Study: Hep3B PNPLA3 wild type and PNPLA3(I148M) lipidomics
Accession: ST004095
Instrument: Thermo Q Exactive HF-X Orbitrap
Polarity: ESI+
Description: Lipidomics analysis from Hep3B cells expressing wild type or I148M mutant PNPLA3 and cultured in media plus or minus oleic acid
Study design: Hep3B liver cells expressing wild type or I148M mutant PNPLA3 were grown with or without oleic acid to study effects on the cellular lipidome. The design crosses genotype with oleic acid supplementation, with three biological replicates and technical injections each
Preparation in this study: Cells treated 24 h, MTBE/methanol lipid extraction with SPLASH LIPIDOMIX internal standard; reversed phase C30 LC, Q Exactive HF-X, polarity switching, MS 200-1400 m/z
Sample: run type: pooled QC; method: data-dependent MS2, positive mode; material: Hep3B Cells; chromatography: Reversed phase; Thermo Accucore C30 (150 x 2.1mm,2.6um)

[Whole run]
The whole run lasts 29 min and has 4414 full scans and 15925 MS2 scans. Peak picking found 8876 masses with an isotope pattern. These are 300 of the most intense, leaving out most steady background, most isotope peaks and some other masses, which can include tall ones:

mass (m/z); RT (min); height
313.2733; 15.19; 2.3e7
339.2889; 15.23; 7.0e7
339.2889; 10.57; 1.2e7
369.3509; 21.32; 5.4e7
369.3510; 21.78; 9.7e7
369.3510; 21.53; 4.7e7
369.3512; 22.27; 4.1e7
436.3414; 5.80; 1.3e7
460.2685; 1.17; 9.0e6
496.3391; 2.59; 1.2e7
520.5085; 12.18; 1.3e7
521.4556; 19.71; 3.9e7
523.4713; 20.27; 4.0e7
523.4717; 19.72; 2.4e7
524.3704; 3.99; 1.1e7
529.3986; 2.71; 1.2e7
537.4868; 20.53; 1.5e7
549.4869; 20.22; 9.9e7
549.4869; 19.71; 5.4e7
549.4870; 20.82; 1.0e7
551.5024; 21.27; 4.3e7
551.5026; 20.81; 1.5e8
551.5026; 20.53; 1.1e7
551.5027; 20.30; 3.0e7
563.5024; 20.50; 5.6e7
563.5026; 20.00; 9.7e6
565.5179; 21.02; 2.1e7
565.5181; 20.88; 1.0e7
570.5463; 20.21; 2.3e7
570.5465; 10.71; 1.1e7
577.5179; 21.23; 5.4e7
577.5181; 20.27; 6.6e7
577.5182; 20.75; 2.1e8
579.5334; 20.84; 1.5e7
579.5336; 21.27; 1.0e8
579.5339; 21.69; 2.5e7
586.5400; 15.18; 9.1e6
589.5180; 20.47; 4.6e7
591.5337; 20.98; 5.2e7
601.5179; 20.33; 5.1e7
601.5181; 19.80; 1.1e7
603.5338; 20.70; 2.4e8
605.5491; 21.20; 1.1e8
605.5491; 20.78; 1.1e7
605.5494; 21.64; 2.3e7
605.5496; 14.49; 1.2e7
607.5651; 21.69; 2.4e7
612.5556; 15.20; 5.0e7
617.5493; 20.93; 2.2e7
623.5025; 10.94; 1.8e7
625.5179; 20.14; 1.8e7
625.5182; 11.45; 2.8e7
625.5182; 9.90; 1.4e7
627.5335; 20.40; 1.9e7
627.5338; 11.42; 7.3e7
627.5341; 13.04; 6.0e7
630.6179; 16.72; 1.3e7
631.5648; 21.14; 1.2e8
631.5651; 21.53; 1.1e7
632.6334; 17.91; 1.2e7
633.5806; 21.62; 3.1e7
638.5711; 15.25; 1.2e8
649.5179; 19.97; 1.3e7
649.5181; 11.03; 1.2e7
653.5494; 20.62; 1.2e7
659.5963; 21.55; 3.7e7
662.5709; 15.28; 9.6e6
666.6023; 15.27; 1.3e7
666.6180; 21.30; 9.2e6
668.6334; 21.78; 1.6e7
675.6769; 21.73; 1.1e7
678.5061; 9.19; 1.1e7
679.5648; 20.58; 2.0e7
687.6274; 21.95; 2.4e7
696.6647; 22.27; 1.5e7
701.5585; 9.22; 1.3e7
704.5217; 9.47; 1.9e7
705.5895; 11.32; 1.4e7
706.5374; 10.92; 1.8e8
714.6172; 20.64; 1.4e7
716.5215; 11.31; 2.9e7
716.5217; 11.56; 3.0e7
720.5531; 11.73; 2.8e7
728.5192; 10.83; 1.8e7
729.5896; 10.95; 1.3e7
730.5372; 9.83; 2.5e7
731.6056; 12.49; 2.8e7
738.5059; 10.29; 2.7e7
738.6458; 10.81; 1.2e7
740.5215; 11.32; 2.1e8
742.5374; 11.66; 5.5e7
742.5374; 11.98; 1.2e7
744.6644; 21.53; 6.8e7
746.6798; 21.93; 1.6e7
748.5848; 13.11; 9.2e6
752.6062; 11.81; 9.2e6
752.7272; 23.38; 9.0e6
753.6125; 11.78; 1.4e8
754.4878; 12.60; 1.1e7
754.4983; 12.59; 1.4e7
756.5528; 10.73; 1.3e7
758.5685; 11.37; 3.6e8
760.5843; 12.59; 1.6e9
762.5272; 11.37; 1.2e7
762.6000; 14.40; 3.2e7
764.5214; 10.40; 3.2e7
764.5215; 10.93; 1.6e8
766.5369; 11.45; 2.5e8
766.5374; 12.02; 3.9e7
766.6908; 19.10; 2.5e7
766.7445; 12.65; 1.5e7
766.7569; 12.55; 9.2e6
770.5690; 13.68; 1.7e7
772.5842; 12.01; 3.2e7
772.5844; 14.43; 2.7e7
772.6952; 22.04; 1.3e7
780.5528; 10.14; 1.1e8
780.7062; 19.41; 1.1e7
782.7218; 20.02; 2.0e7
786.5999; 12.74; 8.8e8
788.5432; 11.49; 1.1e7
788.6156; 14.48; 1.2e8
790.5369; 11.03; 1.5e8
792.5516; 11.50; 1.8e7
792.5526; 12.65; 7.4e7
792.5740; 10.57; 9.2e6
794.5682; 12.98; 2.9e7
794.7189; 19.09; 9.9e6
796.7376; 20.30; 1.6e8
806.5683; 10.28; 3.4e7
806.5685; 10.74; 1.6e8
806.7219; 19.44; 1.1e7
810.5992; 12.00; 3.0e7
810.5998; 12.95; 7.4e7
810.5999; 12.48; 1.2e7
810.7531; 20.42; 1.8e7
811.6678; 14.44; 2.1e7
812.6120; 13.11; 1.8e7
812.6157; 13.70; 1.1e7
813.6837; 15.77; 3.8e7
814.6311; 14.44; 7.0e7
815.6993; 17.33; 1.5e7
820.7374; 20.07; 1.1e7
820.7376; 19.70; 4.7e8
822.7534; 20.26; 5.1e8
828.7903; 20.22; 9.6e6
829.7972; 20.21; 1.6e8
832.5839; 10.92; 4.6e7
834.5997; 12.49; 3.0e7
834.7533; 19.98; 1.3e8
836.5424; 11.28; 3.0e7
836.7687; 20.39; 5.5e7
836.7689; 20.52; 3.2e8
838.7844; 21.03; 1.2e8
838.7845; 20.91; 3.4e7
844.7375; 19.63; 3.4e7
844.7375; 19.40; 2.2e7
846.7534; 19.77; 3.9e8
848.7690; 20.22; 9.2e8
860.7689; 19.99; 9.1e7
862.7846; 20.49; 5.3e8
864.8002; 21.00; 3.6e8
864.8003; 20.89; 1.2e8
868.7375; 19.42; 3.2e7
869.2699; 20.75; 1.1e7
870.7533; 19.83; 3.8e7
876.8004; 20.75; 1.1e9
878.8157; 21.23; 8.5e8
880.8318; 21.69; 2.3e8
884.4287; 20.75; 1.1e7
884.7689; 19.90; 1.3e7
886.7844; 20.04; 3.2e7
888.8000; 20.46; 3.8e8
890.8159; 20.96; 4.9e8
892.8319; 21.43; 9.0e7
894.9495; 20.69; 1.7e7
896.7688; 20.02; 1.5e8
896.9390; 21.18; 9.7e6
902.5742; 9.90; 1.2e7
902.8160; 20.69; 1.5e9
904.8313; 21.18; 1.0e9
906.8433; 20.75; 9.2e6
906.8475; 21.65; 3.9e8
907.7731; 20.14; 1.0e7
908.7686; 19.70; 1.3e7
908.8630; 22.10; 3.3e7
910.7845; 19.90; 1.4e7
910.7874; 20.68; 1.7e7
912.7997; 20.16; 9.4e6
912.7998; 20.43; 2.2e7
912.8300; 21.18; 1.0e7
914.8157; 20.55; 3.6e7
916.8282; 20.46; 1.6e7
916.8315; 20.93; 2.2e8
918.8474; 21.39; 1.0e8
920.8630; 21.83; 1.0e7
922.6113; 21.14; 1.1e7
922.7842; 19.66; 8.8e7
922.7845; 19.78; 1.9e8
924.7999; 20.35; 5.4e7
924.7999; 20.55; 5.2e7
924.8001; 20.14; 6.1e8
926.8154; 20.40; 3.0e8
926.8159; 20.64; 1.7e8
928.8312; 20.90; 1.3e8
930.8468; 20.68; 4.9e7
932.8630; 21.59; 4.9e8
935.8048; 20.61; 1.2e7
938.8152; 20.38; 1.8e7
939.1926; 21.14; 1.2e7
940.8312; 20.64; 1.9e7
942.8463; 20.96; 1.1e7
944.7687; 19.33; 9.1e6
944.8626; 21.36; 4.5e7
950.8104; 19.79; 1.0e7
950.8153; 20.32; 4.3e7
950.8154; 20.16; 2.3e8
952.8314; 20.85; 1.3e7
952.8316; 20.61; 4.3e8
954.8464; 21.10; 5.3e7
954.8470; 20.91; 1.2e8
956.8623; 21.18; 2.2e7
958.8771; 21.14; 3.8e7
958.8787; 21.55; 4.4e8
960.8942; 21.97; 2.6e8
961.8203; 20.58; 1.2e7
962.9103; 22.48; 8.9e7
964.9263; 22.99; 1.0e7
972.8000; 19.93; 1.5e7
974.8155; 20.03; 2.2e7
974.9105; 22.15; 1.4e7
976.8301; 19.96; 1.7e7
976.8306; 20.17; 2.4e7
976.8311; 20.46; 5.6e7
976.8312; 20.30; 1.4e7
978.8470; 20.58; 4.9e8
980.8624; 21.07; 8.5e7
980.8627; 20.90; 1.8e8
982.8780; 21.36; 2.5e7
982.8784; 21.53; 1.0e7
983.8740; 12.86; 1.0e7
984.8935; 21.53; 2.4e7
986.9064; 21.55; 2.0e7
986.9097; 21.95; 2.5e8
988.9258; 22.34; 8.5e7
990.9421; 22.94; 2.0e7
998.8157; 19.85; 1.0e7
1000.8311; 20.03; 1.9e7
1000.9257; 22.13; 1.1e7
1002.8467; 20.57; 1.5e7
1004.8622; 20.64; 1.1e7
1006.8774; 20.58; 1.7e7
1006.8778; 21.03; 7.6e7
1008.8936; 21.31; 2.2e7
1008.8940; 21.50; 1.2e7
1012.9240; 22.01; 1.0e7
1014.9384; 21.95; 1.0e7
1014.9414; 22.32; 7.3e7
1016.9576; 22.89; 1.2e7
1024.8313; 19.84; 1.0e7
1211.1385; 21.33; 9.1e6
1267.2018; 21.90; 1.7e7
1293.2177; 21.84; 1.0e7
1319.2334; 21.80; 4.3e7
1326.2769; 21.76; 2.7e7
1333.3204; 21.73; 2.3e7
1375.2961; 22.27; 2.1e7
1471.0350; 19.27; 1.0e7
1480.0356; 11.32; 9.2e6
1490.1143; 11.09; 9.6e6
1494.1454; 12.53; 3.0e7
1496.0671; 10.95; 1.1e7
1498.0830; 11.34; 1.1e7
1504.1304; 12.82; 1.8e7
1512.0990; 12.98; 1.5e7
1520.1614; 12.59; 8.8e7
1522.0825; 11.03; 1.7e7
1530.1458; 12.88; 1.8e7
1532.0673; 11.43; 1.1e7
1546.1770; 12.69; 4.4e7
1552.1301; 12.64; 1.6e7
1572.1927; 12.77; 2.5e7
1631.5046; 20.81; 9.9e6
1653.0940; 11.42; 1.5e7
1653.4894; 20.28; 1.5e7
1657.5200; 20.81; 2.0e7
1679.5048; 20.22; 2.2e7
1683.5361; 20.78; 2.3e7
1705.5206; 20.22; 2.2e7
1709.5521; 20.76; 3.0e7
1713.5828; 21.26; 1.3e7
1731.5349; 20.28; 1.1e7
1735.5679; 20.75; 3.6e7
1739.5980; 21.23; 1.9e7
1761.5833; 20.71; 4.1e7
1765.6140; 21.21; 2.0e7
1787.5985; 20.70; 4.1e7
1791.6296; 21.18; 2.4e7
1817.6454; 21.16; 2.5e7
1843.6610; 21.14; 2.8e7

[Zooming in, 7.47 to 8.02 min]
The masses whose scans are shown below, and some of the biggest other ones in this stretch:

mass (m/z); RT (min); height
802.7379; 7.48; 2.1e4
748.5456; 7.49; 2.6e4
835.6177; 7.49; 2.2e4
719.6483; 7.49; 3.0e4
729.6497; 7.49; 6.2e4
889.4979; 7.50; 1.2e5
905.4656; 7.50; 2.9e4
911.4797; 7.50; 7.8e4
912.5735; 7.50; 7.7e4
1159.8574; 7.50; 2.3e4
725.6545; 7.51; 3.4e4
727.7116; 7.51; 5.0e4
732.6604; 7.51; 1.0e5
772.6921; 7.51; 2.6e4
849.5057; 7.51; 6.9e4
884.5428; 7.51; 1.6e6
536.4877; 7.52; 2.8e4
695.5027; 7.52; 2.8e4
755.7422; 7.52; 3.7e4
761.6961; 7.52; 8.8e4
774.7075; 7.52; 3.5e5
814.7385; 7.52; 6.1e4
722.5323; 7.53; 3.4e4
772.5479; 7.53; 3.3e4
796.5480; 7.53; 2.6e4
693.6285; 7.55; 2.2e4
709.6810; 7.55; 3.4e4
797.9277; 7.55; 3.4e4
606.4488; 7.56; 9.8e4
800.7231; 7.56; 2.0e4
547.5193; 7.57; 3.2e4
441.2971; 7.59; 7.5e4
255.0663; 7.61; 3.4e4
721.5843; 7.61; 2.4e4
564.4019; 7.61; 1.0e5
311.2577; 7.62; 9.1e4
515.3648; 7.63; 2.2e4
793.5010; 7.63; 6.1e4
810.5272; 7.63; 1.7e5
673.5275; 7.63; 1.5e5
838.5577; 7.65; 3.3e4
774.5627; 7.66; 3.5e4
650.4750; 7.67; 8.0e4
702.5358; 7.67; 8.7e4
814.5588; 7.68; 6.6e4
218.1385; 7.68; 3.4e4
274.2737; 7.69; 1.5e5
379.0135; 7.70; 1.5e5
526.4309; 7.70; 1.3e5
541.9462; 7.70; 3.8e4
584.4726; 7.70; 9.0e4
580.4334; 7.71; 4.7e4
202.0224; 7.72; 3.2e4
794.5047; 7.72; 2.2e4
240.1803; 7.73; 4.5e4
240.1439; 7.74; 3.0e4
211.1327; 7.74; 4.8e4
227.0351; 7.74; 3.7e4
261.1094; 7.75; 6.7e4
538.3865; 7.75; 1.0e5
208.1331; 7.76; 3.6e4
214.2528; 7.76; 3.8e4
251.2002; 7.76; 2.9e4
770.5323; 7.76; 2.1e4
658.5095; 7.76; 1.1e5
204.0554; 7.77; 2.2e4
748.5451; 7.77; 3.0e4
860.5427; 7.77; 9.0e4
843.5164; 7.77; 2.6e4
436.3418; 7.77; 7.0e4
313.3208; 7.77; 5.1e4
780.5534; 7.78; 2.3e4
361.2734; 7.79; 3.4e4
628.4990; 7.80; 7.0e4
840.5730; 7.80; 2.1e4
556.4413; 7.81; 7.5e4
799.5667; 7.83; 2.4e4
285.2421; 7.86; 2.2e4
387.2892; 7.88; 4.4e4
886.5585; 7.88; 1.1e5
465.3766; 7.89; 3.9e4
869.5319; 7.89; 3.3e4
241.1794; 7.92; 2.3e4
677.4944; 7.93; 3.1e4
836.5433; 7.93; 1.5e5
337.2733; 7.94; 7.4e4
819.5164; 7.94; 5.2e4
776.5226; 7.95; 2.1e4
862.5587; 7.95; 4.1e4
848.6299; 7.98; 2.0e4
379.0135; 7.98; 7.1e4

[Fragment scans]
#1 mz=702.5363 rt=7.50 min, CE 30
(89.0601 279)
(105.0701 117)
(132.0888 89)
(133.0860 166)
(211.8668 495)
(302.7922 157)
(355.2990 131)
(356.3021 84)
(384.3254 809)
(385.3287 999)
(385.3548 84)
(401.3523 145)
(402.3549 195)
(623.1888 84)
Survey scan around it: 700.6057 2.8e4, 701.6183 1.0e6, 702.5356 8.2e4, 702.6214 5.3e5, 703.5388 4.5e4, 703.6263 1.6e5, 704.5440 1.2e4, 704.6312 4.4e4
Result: Not annotated. The spectrum may be mixed.

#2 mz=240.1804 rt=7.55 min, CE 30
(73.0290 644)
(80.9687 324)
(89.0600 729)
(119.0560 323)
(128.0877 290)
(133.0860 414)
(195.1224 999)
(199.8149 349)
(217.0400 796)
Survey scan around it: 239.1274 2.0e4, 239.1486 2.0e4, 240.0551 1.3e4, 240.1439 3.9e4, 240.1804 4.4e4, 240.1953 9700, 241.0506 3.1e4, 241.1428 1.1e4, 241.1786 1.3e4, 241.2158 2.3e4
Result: Tentative composition C10H26NO5+. This spectrum alone may not be enough to confirm it. The spectrum may be mixed.

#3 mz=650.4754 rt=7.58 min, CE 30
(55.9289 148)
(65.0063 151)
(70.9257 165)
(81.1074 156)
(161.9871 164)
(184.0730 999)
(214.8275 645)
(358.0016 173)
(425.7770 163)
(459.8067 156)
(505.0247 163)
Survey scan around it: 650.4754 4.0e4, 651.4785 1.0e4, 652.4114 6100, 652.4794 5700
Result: Probably PC 26:0, C34H68NO8P, as [M+H]+. Much of the strong signal is not assigned to this ion.

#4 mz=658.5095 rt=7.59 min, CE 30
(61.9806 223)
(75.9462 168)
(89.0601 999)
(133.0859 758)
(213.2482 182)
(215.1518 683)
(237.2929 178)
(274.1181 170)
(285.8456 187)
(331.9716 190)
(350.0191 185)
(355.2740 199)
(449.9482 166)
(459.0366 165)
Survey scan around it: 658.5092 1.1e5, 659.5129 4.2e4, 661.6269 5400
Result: Tentative composition C33H72NO11+. This scan alone may not settle the call.
Assigned peaks:
89.0601 C4H9O2+
133.0859 C6H13O3+

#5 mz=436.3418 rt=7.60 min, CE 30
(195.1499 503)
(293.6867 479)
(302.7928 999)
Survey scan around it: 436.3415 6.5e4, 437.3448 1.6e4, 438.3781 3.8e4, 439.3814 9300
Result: Tentative composition C26H46NO4+. This ion alone may not settle the call. Much of the strong signal is not assigned to this ion.

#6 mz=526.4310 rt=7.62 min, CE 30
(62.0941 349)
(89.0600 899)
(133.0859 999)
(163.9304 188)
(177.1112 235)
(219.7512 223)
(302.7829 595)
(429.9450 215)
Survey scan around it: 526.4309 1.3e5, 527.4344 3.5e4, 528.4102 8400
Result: Tentative composition C27H60NO8+.

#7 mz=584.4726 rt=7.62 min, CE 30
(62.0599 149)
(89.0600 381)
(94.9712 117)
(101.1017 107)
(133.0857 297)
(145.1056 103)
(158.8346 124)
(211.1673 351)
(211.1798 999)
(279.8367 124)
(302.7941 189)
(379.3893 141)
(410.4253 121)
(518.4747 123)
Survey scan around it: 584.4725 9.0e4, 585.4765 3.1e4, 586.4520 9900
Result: Not annotated.

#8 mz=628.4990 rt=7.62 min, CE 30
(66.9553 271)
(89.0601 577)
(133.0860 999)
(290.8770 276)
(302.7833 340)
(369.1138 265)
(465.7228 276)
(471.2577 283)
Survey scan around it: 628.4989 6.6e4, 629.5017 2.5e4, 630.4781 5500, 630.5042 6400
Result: Tentative composition C32H70NO10+. Much of the strong signal is not assigned to this ion.

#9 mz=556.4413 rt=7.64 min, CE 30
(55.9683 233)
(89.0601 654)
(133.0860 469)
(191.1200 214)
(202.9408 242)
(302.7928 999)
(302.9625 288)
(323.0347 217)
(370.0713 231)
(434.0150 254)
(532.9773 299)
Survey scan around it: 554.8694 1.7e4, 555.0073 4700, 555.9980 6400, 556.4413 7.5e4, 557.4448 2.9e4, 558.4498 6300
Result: Tentative composition C28H62NO9+. Much of the strong signal is not assigned to this ion.

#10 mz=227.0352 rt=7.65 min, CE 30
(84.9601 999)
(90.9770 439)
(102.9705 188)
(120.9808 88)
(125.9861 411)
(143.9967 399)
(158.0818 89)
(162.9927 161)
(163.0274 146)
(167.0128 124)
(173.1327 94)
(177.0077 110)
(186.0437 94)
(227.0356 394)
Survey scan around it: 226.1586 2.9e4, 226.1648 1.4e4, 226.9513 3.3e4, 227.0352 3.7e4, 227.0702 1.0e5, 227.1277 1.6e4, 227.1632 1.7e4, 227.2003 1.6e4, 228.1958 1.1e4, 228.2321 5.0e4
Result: Likely inorganic or metal-containing ion. The spectrum may be mixed.

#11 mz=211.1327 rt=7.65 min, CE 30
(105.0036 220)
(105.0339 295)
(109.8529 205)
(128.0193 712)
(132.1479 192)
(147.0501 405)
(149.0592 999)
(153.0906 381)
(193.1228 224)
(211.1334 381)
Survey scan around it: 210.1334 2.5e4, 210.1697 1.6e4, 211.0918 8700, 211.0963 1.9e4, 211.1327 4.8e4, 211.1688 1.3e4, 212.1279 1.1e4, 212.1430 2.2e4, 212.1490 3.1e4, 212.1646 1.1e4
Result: Composition C12H19O3+; not identified further. This scan alone may not settle the call.
Assigned peaks:
105.0339 C7H5O+
149.0592 C9H9O2+
153.0906 C9H13O2+
193.1228 C12H17O2+
211.1334 C12H19O3+ (precursor)

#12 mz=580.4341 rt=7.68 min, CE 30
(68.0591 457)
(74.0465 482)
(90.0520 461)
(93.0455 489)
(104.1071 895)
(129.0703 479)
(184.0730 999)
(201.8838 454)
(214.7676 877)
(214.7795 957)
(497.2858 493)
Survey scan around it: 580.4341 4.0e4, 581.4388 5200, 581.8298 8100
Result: [M+H]+ of LPC 22:0, C30H62NO7P (rule-based lipid annotation).
Assigned peaks:
104.1071 C5H14NO+
129.0703 C10H9+
184.0730 C5H15NO4P+

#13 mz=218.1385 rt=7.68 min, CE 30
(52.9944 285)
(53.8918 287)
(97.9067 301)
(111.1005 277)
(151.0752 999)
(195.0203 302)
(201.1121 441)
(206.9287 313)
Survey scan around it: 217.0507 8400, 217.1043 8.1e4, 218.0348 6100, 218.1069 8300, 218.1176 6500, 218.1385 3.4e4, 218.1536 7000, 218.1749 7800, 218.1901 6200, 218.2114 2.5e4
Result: Tentative composition C10H20NO4+. The spectrum may be mixed.

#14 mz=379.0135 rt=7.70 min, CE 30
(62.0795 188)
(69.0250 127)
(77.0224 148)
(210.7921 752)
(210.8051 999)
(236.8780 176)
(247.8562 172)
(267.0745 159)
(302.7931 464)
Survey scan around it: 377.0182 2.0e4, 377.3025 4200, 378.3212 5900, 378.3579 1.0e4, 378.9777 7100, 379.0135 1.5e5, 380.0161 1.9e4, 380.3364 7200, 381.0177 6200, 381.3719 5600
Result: Likely inorganic or metal-containing ion.

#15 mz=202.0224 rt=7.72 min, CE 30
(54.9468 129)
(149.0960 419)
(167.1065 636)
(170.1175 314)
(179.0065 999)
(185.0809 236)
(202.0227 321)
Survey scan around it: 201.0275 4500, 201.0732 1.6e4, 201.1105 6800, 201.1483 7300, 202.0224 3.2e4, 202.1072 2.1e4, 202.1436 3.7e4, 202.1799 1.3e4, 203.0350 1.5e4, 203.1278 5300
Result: No annotation. The spectrum may be mixed.

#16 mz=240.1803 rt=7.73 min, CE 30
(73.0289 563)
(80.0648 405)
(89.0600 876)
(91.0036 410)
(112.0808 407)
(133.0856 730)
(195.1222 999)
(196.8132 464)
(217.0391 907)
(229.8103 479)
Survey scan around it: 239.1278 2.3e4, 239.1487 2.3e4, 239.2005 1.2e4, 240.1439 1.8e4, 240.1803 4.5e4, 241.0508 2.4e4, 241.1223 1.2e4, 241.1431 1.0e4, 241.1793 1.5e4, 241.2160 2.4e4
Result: Tentative composition C10H26NO5+. This spectrum alone may not be enough to confirm it. Much of the strong signal is not assigned to this ion.

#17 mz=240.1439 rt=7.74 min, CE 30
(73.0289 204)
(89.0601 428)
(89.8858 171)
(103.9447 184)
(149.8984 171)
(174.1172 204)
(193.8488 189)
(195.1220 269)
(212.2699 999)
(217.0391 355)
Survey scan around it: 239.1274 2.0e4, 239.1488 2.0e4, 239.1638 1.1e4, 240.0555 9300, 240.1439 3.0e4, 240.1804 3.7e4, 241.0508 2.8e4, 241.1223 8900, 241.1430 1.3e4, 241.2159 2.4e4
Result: Tentative composition C9H22NO6+. This spectrum alone may not be enough to confirm it. Much of the strong signal is not assigned to this ion. The spectrum may be mixed.

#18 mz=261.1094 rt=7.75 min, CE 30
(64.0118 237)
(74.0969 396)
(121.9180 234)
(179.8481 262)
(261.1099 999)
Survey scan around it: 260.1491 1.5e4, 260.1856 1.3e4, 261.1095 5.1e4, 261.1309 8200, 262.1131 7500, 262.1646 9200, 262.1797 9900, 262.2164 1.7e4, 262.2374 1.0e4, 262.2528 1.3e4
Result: Tentative composition C13H18NaO4+. This ion alone may not settle the call.

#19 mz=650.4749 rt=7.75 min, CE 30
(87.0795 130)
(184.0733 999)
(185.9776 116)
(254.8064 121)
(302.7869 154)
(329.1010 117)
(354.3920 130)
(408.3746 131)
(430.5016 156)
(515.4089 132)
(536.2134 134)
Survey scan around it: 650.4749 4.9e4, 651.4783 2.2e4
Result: Probably PC 26:0, C34H68NO8P, as [M+H]+.

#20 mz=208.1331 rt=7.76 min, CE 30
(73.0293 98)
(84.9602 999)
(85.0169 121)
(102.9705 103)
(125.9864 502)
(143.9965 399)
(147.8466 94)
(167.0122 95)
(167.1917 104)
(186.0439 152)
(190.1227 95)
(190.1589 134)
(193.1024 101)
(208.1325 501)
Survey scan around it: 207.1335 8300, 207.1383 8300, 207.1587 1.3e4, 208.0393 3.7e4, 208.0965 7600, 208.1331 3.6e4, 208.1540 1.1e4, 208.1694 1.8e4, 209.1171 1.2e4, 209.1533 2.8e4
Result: Tentative composition C12H18NO2+. This spectrum alone may not be enough to confirm it. Much of the strong signal is not assigned to this ion. The spectrum may be mixed.

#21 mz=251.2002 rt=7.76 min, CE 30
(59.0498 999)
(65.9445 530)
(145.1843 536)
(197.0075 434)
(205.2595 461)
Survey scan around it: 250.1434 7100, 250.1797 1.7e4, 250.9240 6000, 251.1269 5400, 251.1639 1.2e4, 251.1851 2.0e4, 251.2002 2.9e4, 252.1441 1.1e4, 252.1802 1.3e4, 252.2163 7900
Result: Tentative composition C16H27O2+. Much of the strong signal is not assigned to this ion. The spectrum may be mixed.

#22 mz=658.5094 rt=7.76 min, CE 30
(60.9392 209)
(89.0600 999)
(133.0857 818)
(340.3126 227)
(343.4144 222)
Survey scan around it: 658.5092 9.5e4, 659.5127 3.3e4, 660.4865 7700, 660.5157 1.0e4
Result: Likely formula C33H68O11 ([M+NH4]+, ion C33H72NO11+).
Assigned peaks:
89.0600 C4H9O2+
133.0857 C6H13O3+
340.3126 C25H40+•
Candidates for C33H68O11 [M+NH4]+, with the chance of each:
0.18 C13-Alcohol-10-ethoxylate, CCCCCCCCCCCCCOCCOCCOCCOCCOCCOCCOCCOCCOCCOCCO
0.82 something else

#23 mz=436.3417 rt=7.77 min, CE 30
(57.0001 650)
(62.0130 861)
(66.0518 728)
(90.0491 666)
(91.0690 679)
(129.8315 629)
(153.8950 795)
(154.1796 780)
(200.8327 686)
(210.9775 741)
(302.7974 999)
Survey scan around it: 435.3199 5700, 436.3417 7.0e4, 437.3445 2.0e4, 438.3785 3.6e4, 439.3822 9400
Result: Tentative composition C26H46NO4+. Much of the strong signal is not assigned to this ion.

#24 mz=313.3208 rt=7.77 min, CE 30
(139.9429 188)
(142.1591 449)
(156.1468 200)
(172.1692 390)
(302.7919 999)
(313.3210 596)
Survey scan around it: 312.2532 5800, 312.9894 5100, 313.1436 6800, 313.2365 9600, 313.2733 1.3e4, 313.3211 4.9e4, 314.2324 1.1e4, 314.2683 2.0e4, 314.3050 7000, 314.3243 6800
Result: Tentative composition C19H41N2O+. This spectrum alone may not be enough to confirm it.

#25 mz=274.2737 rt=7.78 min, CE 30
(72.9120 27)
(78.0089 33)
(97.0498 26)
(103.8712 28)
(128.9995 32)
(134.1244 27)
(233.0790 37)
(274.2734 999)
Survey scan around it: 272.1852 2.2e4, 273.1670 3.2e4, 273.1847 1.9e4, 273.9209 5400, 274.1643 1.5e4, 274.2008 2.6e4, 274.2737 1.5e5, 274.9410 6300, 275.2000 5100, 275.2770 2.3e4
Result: Tentative composition C16H36NO2+.

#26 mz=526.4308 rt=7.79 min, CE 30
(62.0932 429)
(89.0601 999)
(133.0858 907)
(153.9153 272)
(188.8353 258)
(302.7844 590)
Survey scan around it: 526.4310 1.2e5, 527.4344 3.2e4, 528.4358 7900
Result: Tentative composition C27H60NO8+.

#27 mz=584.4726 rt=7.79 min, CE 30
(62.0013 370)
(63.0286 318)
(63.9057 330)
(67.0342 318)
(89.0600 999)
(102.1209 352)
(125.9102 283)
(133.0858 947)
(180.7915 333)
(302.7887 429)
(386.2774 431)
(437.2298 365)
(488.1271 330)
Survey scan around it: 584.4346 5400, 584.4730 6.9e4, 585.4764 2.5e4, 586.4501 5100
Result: Tentative composition C30H66NO9+. Much of the strong signal is not assigned to this ion.

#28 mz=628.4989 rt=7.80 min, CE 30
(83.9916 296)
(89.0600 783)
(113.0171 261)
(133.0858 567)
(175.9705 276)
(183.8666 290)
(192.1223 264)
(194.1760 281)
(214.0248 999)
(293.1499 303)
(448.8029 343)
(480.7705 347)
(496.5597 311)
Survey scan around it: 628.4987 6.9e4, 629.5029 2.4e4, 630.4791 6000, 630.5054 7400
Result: Tentative composition C32H70NO10+. Much of the strong signal is not assigned to this ion.

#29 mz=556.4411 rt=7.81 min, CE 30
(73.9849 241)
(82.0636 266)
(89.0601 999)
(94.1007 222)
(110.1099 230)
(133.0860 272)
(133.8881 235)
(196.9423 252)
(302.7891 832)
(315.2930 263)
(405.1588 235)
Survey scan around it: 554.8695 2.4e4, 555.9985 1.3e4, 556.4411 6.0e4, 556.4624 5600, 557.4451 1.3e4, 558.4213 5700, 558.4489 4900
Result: Likely formula C28H58O9 ([M+NH4]+, ion C28H62NO9+).

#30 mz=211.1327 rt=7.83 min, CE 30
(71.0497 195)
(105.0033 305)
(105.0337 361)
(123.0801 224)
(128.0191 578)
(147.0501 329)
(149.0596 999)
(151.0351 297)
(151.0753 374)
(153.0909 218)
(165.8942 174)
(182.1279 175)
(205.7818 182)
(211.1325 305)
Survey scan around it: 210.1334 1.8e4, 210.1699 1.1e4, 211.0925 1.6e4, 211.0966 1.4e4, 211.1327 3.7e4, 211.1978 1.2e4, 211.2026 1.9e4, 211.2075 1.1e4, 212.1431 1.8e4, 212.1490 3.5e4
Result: Tentative composition C12H19O3+. Much of the strong signal is not assigned to this ion. The spectrum may be mixed.

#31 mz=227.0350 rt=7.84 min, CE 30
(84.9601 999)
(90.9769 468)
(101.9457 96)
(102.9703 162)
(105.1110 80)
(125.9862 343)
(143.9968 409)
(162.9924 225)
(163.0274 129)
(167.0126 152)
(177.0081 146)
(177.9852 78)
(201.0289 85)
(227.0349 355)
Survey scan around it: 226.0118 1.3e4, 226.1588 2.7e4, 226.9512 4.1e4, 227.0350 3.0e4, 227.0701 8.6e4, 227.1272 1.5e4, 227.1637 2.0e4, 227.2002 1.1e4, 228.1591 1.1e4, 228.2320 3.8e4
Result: Likely inorganic or metal-containing ion. The spectrum may be mixed.

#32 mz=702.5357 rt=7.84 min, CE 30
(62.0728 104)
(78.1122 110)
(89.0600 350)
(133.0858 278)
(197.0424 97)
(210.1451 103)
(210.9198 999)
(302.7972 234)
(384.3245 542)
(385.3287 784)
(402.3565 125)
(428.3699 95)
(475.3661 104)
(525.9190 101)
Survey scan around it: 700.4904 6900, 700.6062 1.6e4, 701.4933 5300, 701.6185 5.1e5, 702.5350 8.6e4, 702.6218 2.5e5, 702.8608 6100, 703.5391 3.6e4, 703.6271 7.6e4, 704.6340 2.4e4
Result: Not annotated. The spectrum may be mixed.

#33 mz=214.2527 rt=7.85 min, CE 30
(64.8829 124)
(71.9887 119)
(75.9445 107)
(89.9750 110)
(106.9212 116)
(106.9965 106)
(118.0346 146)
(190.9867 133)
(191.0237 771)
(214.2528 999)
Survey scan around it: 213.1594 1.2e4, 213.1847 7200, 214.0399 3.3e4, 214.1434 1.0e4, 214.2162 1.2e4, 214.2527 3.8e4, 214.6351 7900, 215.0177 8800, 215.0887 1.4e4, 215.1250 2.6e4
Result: Tentative composition C14H32N+. The spectrum may be mixed.

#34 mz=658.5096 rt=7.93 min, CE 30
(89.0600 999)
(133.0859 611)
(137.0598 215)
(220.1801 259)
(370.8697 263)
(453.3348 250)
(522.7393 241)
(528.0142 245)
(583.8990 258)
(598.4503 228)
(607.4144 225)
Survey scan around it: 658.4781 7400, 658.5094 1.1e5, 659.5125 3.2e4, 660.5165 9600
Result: Tentative composition C33H72NO11+.

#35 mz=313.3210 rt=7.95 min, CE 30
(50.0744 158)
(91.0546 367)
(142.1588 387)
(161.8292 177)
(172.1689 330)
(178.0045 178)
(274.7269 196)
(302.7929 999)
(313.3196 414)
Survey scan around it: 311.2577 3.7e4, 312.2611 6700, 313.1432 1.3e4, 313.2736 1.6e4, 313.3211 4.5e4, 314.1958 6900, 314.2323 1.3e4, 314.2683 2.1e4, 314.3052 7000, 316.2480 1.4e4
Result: Tentative composition C19H41N2O+. This spectrum alone may not be enough to confirm it.

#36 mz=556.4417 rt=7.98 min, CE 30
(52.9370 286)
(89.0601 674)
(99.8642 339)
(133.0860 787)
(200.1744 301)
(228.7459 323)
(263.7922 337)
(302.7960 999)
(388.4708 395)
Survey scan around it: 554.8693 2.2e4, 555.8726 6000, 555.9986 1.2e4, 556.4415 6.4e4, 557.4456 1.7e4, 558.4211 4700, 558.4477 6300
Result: Tentative composition C28H62NO9+. Much of the strong signal is not assigned to this ion.

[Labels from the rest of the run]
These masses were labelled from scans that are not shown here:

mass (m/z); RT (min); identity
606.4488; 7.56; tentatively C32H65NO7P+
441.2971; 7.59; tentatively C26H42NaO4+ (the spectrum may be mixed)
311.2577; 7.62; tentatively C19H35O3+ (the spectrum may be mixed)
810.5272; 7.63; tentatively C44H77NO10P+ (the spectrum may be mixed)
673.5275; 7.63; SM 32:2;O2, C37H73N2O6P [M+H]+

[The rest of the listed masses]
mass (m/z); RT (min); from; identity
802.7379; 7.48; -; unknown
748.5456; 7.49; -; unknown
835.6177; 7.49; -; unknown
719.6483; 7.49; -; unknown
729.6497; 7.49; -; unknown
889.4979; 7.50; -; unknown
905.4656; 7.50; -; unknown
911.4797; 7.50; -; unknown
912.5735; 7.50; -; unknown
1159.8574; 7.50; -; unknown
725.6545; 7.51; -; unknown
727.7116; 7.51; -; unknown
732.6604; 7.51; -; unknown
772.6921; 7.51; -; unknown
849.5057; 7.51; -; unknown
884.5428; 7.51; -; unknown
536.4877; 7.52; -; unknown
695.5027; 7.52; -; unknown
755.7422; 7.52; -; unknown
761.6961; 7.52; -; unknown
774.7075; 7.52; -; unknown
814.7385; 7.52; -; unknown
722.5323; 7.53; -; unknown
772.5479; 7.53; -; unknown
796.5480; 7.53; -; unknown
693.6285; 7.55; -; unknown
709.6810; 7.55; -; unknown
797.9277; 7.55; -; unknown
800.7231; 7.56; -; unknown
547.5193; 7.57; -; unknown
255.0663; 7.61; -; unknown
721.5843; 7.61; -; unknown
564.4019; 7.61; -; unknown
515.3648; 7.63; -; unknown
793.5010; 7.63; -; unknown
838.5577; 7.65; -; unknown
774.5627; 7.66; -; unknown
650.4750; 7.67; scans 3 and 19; likely PC 26:0, C34H68NO8P [M+H]+ (the spectrum may be mixed)
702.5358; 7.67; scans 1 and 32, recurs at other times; unknown (perhaps background, or a peak's tail)
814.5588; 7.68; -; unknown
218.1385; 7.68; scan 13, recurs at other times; tentatively C10H20NO4+ (the spectrum may be mixed) (perhaps background, or a peak's tail)
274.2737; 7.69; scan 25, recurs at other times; tentatively C16H36NO2+ (perhaps background, or a peak's tail)
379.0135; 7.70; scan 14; probably an inorganic or metal-containing ion
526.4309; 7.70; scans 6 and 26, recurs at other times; tentatively C27H60NO8+ (perhaps background, or a peak's tail)
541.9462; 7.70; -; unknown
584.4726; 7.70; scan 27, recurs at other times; tentatively C30H66NO9+ (the spectrum may be mixed) (perhaps background, or a peak's tail)
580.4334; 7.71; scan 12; LPC 22:0, C30H62NO7P [M+H]+
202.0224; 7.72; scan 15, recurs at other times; unknown (perhaps background, or a peak's tail)
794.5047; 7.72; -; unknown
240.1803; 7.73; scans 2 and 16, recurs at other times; tentatively C10H26NO5+ (the spectrum may be mixed) (perhaps background, or a peak's tail)
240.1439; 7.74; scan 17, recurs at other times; tentatively C9H22NO6+ (the spectrum may be mixed) (perhaps background, or a peak's tail)
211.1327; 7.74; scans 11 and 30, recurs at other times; probably C12H19O3+ (perhaps background, or a peak's tail)
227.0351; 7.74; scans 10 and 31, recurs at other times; probably an inorganic or metal-containing ion (perhaps background, or a peak's tail)
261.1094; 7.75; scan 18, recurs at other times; tentatively C13H18NaO4+ (perhaps background, or a peak's tail)
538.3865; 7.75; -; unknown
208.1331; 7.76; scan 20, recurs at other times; tentatively C12H18NO2+ (the spectrum may be mixed) (perhaps background, or a peak's tail)
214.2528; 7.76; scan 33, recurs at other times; tentatively C14H32N+ (the spectrum may be mixed) (perhaps background, or a peak's tail)
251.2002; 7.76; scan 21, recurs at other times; tentatively C16H27O2+ (the spectrum may be mixed) (perhaps background, or a peak's tail)
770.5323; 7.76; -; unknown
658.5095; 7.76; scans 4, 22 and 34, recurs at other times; probably C33H68O11 [M+NH4]+ (perhaps background, or a peak's tail)
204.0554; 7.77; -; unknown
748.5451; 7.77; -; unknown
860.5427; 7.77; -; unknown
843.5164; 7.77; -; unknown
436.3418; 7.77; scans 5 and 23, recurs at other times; tentatively C26H46NO4+ (the spectrum may be mixed) (perhaps background, or a peak's tail)
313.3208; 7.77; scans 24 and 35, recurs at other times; tentatively C19H41N2O+ (perhaps background, or a peak's tail)
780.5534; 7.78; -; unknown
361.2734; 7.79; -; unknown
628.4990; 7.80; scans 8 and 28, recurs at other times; tentatively C32H70NO10+ (the spectrum may be mixed) (perhaps background, or a peak's tail)
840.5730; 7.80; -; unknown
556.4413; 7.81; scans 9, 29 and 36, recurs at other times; probably C28H58O9 [M+NH4]+ (perhaps background, or a peak's tail)
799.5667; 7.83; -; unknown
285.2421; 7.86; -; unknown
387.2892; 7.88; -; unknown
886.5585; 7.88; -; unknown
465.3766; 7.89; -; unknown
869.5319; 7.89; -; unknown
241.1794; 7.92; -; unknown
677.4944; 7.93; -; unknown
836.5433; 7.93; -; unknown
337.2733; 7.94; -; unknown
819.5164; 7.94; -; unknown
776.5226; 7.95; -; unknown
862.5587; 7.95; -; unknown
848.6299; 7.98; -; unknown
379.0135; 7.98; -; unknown